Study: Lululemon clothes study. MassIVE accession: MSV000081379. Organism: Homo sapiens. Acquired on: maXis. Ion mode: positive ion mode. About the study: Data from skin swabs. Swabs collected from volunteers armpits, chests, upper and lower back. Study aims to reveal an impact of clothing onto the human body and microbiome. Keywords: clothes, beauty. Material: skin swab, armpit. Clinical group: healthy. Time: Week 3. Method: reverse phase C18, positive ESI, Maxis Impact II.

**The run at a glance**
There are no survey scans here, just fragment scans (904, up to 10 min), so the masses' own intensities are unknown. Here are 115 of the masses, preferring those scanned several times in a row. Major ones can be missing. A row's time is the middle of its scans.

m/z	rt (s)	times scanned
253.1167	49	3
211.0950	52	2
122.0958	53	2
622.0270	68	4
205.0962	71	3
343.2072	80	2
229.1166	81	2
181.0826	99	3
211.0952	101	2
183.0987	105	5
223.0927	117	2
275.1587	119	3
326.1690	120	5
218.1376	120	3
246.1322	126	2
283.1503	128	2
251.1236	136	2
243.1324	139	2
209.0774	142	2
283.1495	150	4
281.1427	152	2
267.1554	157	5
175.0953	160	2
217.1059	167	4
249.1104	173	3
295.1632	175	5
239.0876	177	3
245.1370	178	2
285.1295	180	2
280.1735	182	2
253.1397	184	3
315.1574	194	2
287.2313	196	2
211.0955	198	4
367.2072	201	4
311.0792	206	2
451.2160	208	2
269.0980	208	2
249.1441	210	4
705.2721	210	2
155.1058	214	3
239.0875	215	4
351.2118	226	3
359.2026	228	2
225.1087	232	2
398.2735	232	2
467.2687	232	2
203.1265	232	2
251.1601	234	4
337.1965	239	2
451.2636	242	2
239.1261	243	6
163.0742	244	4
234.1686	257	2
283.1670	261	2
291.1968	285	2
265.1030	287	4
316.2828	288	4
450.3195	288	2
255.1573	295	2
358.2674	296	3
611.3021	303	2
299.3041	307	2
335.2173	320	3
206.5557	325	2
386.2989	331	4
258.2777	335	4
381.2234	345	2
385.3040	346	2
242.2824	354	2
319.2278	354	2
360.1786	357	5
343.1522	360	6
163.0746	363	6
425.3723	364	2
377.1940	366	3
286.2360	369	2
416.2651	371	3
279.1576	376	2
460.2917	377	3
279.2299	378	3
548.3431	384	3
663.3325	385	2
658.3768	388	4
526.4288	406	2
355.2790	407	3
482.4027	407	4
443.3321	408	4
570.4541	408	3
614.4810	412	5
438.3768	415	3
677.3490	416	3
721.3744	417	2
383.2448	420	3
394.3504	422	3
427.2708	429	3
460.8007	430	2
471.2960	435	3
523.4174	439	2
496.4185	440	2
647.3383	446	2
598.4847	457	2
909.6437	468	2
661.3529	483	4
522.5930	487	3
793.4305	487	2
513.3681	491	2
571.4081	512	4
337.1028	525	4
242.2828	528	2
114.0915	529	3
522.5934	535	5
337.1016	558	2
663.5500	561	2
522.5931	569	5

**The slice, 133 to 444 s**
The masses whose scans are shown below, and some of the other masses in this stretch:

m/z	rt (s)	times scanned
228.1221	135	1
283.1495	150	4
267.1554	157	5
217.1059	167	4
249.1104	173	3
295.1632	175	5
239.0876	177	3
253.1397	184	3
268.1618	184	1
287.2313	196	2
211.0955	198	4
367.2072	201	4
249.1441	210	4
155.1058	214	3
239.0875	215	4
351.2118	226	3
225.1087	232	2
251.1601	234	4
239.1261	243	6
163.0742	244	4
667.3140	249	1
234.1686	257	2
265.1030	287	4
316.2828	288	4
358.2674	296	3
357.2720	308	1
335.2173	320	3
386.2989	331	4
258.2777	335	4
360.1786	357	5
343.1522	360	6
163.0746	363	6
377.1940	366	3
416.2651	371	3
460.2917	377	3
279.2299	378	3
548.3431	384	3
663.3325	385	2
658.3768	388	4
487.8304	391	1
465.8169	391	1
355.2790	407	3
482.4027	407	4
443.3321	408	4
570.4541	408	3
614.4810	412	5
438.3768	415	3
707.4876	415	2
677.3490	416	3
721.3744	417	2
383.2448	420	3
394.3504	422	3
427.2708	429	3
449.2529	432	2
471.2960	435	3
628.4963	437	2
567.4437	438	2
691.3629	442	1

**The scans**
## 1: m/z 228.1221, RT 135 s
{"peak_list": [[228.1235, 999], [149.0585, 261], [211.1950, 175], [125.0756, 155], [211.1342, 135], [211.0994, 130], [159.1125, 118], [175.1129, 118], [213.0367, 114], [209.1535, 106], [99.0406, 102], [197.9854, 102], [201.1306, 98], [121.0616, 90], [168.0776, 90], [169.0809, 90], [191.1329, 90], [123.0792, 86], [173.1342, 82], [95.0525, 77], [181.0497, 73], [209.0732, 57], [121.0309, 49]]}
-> Best ion formula, uncertain: C11H18NO4+. This ion alone may not settle the call.

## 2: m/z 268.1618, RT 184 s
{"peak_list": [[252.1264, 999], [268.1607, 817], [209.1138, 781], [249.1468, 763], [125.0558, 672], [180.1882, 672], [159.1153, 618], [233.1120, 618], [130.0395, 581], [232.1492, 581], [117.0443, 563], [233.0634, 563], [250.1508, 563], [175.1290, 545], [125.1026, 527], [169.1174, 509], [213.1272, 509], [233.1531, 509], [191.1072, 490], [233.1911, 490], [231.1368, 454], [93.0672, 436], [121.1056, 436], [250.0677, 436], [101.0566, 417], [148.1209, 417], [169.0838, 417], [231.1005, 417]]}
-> Best ion formula, uncertain: C15H23O4+. What was isolated is the M+1 isotope of that ion.

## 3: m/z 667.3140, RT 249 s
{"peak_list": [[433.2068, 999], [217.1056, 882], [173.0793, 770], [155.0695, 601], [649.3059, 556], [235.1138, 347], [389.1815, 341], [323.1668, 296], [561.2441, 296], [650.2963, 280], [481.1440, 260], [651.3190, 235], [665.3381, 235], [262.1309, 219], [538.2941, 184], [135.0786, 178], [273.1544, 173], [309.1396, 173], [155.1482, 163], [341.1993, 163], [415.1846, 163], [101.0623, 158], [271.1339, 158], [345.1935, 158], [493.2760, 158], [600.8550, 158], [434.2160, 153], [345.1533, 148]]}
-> C30H51O16+; most likely C30H50O16 as [M+H]+. No structure assigned. A better scan would help confirm this. (p = 0.81).
Peak assignments:
- m/z 649.3059 C30H49O15+ (H2O lost)
- m/z 561.2441 C22H41O16+
- m/z 493.2760 C27H41O8+
- m/z 433.2068 C20H33O10+
- m/z 415.1846 C16H31O12+
- m/z 389.1815 C18H29O9+
- m/z 345.1935 C17H29O7+
- m/z 345.1533 C16H25O8+
- m/z 341.1993 C18H29O6+
- m/z 271.1339 C17H19O3+
- m/z 235.1138 C17H15O+
- m/z 217.1056 C10H17O5+
- m/z 173.0793 C8H13O4+
- m/z 155.0695 C8H11O3+
Structure candidates for C30H50O16 [M+H]+, most likely first:
- 12% O=C(O)CCCCC(=O)OCCOCCOC(=O)CCCCC(=O)OCCOCCOC(=O)CCCCC(=O)OCCOCCO (in silico)
- 88% none of these

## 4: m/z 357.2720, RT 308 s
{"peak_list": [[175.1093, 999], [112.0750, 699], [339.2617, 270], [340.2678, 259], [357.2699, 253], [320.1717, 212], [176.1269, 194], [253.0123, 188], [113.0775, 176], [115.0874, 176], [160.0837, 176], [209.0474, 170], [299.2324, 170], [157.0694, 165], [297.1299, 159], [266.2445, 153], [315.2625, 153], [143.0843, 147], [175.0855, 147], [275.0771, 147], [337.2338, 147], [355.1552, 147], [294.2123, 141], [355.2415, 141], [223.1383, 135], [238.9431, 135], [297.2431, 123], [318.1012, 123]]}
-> Best ion formula, uncertain: C19H37N2O4+. A better scan would help confirm this. (p = 0.88).
Peak assignments:
- m/z 339.2617 C19H35N2O3+ (H2O lost)
- m/z 315.2625 C17H35N2O3+ (C2H2O lost)
- m/z 299.2324 C16H31N2O3+ (C3H6O lost)
- m/z 297.2431 C18H33O3+ (CH4N2O lost)
- m/z 176.1269 C8H18NO3+
- m/z 175.1093 C7H15N2O3+
- m/z 175.0855 C10H11N2O+
- m/z 143.0843 C11H11+
- m/z 115.0874 C5H11N2O+
- m/z 112.0750 C6H10NO+
Structure candidates for C19H36N2O4 [M+H]+, most likely first:
- 16% 2-(dodecanoylamino)-5-(ethylamino)-5-oxopentanoic acid, CCCCCCCCCCCC(=O)NC(CCC(=O)NCC)C(=O)O
- 84% none of these

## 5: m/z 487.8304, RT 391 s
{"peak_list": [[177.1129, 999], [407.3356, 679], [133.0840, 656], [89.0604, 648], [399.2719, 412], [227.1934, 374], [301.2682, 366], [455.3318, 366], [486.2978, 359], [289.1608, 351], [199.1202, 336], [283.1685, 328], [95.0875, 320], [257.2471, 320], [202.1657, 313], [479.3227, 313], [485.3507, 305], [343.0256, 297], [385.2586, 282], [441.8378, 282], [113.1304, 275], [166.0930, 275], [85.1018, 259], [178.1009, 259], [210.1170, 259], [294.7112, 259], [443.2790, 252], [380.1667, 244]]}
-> By mass alone: 89.0604 C4H9O2+, 85.1018 C6H13+. Often a marker: 89.0604 (polyethylene glycol unit); isomers are possible. No confident formula. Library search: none.

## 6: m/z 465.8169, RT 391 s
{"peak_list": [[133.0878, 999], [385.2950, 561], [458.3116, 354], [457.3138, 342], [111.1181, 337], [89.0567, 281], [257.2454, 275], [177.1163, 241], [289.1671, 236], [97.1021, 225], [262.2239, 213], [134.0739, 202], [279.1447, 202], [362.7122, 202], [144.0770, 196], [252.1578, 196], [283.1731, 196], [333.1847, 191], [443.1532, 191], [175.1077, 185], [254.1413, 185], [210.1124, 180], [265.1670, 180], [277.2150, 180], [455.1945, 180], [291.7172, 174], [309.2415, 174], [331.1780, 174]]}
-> By mass alone: 111.1181 C8H15+, 97.1021 C7H13+. No confident formula. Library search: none.

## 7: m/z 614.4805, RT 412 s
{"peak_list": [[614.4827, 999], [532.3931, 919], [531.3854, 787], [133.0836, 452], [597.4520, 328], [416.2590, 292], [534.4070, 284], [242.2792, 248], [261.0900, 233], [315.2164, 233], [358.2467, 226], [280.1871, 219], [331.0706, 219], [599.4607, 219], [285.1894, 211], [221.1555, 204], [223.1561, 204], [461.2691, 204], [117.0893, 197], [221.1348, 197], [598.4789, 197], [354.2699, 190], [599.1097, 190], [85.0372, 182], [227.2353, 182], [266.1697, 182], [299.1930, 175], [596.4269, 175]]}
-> Best ion formula, uncertain: C31H68NO10+. A better scan would help confirm this.

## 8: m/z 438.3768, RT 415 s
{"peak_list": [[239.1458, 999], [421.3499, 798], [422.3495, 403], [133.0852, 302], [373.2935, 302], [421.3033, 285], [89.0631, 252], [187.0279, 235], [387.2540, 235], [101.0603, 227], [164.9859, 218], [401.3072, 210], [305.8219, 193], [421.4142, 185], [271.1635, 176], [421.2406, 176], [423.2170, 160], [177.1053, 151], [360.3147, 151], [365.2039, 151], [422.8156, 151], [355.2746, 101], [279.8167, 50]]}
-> Best ion formula, uncertain: C23H52NO6+. This ion alone may not settle the call. Some main peaks are unassigned, so the spectrum may be mixed.

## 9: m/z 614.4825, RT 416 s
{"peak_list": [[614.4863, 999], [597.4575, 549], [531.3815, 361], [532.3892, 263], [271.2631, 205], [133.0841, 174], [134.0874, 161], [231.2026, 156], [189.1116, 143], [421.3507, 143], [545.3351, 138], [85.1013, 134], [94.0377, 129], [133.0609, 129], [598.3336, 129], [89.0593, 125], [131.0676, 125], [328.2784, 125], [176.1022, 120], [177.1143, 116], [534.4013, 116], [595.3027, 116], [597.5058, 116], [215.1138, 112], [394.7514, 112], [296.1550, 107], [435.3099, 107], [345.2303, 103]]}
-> Composition C31H68NO10+; not identified further. A better scan would help confirm this.

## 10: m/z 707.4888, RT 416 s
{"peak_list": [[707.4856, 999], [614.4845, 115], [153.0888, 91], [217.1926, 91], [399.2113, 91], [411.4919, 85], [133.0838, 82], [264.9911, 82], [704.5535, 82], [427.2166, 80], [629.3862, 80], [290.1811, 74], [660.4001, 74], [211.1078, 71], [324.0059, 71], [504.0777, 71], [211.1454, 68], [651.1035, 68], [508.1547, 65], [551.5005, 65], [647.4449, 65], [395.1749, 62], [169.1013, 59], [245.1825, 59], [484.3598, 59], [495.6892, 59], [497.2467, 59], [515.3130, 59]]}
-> Best ion formula, uncertain: C35H72NaO12+. This ion alone may not settle the call.

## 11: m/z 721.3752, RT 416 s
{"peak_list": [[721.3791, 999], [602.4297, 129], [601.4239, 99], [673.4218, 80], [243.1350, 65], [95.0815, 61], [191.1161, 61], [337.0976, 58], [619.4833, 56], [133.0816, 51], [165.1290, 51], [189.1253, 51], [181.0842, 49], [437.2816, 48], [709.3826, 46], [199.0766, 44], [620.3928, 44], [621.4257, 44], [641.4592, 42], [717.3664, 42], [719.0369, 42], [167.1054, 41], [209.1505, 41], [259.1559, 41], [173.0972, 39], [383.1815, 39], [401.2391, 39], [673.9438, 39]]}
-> No confident formula. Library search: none.

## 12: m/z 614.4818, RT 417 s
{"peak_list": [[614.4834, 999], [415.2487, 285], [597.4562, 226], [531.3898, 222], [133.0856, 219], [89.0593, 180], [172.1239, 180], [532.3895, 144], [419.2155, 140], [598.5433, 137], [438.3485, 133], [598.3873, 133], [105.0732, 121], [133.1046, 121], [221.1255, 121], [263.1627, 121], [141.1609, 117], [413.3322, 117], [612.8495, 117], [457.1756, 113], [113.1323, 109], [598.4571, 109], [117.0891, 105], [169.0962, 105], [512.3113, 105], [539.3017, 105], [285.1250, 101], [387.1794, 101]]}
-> Composition C31H68NO10+; not identified further. A better scan would help confirm this.

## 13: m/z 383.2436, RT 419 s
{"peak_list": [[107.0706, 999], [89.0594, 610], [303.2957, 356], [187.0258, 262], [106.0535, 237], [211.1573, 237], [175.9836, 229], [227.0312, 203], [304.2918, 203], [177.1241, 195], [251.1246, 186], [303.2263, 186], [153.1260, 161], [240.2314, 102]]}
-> Best ion formula, uncertain: C18H39O6S+. A better scan would help confirm this.

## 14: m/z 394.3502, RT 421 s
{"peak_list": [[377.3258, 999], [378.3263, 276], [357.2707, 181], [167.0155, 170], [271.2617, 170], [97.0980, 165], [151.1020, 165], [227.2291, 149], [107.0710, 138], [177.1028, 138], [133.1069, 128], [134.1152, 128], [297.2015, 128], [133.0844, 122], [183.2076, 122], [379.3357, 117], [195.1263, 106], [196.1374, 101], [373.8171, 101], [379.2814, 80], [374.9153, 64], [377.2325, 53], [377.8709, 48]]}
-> Composition C21H48NO5+; not identified further. A better scan would help confirm this. Some main peaks are unassigned, so the spectrum may be mixed.

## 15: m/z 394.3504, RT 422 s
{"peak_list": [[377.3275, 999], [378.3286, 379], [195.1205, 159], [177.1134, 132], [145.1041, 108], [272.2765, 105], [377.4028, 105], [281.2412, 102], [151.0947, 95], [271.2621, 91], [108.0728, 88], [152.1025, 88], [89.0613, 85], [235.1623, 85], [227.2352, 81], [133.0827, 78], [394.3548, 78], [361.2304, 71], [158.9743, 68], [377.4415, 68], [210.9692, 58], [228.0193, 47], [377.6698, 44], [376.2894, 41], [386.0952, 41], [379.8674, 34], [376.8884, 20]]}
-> C21H48NO5+; most likely C21H44O5 as [M+NH4]+. No structure assigned. (p = 0.92). Class: Organooxygen compounds. A better scan would help confirm this.
Peak assignments:
- m/z 394.3548 precursor
- m/z 377.3275 C21H45O5+ (NH3 lost)
- m/z 195.1205 C8H19O5+
- m/z 151.0947 C6H15O4+
Structure candidates for C21H44O5 [M+NH4]+, most likely first:
- 21% 2-[2-[2-(2-tridecoxyethoxy)ethoxy]ethoxy]ethanol, CCCCCCCCCCCCCOCCOCCOCCOCCO
- 9% 2-[2-[2-[2-(11-methyldodecoxy)ethoxy]ethoxy]ethoxy]ethanol, CC(C)CCCCCCCCCCOCCOCCOCCOCCO
- 3% CCCCCCCCCC(C)CCOCCOCCOCCOCCO (in silico)
- 67% none of these

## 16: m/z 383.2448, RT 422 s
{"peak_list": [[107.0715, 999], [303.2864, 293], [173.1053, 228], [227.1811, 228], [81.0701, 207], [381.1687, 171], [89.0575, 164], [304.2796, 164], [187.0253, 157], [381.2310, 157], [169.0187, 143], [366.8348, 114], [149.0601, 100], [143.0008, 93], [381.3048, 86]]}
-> Best ion formula, uncertain: C18H39O6S+. A better scan would help confirm this.

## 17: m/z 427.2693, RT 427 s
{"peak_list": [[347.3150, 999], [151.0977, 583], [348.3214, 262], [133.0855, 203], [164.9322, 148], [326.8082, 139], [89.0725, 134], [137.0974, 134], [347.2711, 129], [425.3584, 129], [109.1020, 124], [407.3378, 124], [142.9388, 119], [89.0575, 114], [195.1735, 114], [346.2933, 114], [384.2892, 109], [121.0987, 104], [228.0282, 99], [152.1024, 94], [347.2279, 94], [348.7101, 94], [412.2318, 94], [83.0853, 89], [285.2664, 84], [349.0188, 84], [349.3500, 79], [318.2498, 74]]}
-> Tentatively 2-[2-(2-tetradecoxyethoxy)ethoxy]ethyl hydrogen sulfate, CCCCCCCCCCCCCCOCCOCCOCCOS(=O)(=O)O or a related isomer (C20H42O7S, [M+H]+). (p = 0.56). Class: Organic sulfuric acids and derivatives. A better scan would help confirm this.
Peak assignments:
- m/z 347.3150 C20H43O4+ (SO3 lost)
- m/z 347.2279 C18H35O4S+
- m/z 195.1735 C13H23O+
- m/z 151.0977 C6H15O4+
- m/z 137.0974 C9H13O+
- m/z 133.0855 C6H13O3+
- m/z 109.1020 C8H13+
- m/z 83.0853 C6H11+

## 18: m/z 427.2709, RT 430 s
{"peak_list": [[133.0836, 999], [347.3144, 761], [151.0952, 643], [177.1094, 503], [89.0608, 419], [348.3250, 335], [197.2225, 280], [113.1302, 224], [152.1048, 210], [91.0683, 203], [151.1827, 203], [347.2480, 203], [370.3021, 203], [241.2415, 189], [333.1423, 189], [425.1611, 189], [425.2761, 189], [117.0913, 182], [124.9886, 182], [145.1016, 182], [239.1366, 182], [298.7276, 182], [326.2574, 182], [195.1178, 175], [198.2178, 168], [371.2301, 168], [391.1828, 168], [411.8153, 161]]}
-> Best ion formula, uncertain: C20H43O7S+. Some main peaks are unassigned, so the spectrum may be mixed.

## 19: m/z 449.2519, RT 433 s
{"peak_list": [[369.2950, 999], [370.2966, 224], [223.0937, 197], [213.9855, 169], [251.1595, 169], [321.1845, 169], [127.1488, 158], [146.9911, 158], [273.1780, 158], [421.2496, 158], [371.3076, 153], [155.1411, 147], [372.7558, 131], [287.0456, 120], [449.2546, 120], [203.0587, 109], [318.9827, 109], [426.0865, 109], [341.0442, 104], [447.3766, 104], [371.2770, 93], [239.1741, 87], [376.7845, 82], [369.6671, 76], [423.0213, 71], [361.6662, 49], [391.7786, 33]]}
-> Comes out with scan 17, and the two masses fit one molecule, C20H42O7S, as [M+H]+ there and [M+Na]+ here. [M+Na]+ of C20H42O7S; probably 2-[2-(2-tetradecoxyethoxy)ethoxy]ethyl hydrogen sulfate, CCCCCCCCCCCCCCOCCOCCOCCOS(=O)(=O)O or a near isomer. (p = 0.73). Class: Organic sulfuric acids and derivatives. A better scan would help confirm this.
Peak assignments:
- m/z 449.2546 precursor
- m/z 371.2770 C19H40NaO5+ (CH2O2S lost)
- m/z 369.2950 C20H42NaO4+ (SO3 lost)
- m/z 127.1488 C9H19+

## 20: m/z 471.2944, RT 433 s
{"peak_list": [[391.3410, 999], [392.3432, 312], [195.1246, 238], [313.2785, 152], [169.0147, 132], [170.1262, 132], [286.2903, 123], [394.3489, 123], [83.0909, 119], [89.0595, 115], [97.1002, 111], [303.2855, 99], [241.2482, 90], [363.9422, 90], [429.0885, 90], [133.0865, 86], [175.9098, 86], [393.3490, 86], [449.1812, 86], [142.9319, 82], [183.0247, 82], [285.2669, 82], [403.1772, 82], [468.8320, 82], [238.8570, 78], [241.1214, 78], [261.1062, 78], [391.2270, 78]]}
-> Mass differences fit SO3 to 391.3410. By mass alone: 97.1002 C7H13+, 89.0595 C4H9O2+. No confident formula. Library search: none.

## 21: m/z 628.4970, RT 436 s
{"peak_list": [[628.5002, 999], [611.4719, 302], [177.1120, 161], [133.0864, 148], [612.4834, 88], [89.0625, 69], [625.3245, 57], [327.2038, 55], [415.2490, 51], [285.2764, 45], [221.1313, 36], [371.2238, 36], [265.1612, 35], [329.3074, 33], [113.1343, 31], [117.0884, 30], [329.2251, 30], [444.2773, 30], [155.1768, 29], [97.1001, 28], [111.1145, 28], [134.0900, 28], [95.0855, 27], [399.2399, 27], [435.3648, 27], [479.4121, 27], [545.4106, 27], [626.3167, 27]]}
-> [M+NH4]+ of C32H66O10; probably CCCCCCCCCCCCCCOCCOCCOCCOCCOCCOCCOCCOCCOCCO or a near isomer. (p = 0.71).
Peak assignments:
- m/z 628.5002 precursor
- m/z 611.4719 C32H67O10+ (NH3 lost)
- m/z 479.4121 C30H55O4+
- m/z 444.2773 C19H42NO10+
- m/z 435.3648 C24H51O6+
- m/z 371.2238 C16H35O9+
- m/z 329.3074 C20H41O3+
- m/z 327.2038 C14H31O8+
- m/z 285.2764 C18H37O2+
- m/z 265.1612 C19H21O+
- m/z 221.1313 C17H17+
- m/z 177.1120 C8H17O4+
- m/z 133.0864 C6H13O3+
- m/z 113.1343 C8H17+
- m/z 97.1001 C7H13+
- m/z 95.0855 C7H11+

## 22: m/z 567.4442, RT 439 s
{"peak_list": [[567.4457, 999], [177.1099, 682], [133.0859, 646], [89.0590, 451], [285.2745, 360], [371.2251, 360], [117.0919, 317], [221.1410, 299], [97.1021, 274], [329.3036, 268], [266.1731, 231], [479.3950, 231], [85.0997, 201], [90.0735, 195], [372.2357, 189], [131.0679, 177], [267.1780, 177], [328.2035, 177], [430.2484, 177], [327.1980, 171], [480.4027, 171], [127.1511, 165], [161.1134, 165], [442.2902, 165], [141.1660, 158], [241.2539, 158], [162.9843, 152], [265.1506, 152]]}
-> Best ion formula, uncertain: C30H63O9+.

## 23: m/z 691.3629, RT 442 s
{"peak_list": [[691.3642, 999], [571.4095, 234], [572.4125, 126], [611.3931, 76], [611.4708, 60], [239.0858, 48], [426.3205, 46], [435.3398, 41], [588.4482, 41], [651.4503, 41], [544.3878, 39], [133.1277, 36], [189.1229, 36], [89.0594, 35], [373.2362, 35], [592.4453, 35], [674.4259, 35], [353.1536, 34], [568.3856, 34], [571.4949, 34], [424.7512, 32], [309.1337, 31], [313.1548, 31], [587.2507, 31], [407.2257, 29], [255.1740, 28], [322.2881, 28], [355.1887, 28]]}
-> Mass differences fit HPO3 to 611.3931. By mass alone: 89.0594 C4H9O2+. No confident formula. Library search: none.

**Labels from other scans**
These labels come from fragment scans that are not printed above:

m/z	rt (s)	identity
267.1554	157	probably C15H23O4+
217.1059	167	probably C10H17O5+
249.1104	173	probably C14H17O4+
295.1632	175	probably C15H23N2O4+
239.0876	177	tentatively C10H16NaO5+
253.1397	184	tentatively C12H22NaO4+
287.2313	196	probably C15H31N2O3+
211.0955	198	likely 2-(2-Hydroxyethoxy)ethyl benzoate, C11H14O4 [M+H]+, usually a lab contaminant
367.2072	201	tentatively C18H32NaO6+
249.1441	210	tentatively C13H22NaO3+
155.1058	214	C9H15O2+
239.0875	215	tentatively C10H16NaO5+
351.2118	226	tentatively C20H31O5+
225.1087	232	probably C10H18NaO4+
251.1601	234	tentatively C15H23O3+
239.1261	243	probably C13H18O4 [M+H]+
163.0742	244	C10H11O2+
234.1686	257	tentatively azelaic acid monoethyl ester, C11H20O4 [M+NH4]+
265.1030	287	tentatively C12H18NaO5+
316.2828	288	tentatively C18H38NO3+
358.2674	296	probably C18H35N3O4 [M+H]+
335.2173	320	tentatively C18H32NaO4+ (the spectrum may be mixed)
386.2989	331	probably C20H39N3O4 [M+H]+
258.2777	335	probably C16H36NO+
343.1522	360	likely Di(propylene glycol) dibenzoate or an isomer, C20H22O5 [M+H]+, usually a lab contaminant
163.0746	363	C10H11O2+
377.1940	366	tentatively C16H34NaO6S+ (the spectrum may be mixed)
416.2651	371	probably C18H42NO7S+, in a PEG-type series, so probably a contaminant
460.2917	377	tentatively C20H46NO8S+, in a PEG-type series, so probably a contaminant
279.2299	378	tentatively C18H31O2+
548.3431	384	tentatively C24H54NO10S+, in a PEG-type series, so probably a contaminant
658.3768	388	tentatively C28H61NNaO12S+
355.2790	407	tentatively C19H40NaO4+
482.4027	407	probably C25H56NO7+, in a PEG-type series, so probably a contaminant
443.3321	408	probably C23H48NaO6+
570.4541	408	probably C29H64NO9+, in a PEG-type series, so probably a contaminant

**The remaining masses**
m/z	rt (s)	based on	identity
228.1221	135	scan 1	tentatively C11H18NO4+
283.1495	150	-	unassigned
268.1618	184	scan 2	perhaps an isotope peak of C15H23O4+
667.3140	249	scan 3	probably C30H50O16 [M+H]+
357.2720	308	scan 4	tentatively C19H37N2O4+
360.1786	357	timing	probably [M+NH4]+ of the molecule that gives 343.1522 (likely Di(propylene glycol) dibenzoate or an isomer), usually a lab contaminant
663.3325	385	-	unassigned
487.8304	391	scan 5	unassigned
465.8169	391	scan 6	unassigned
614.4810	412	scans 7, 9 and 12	tentatively C31H68NO10+, in a PEG-type series, so probably a contaminant
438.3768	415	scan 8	tentatively C23H52NO6+ (the spectrum may be mixed), in a PEG-type series, so probably a contaminant
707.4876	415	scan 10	tentatively C35H72NaO12+
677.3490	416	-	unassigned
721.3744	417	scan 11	unassigned
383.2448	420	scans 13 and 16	tentatively C18H39O6S+
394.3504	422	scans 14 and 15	probably C21H44O5 [M+NH4]+, in a PEG-type series, so probably a contaminant
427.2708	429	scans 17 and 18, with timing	probably [M+H]+ of the molecule that gives 449.2529 (C20H42O7S), usually a lab contaminant
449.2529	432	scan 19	likely 2-[2-(2-tetradecoxyethoxy)ethoxy]ethyl hydrogen sulfate or an isomer, C20H42O7S [M+Na]+, usually a lab contaminant
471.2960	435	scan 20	unassigned
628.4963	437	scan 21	likely CCCCCCCCCCCCCCOCCOCCOCCOCCOCCOCCOCCOCCOCCO or an isomer, C32H66O10 [M+NH4]+, usually a lab contaminant
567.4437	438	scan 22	tentatively C30H63O9+, in a PEG-type series, so probably a contaminant
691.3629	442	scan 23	unassigned

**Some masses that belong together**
- At 360 s, 2 masses probably come from one molecule, likely Di(propylene glycol) dibenzoate or an isomer (C20H22O5), usually a lab contaminant: 343.1522 [M+H]+ and 360.1786 [M+NH4]+.
- At 432 s, 2 masses probably come from one molecule, likely 2-[2-(2-tetradecoxyethoxy)ethoxy]ethyl hydrogen sulfate or an isomer (C20H42O7S), usually a lab contaminant: 449.2529 [M+Na]+ and 427.2708 [M+H]+.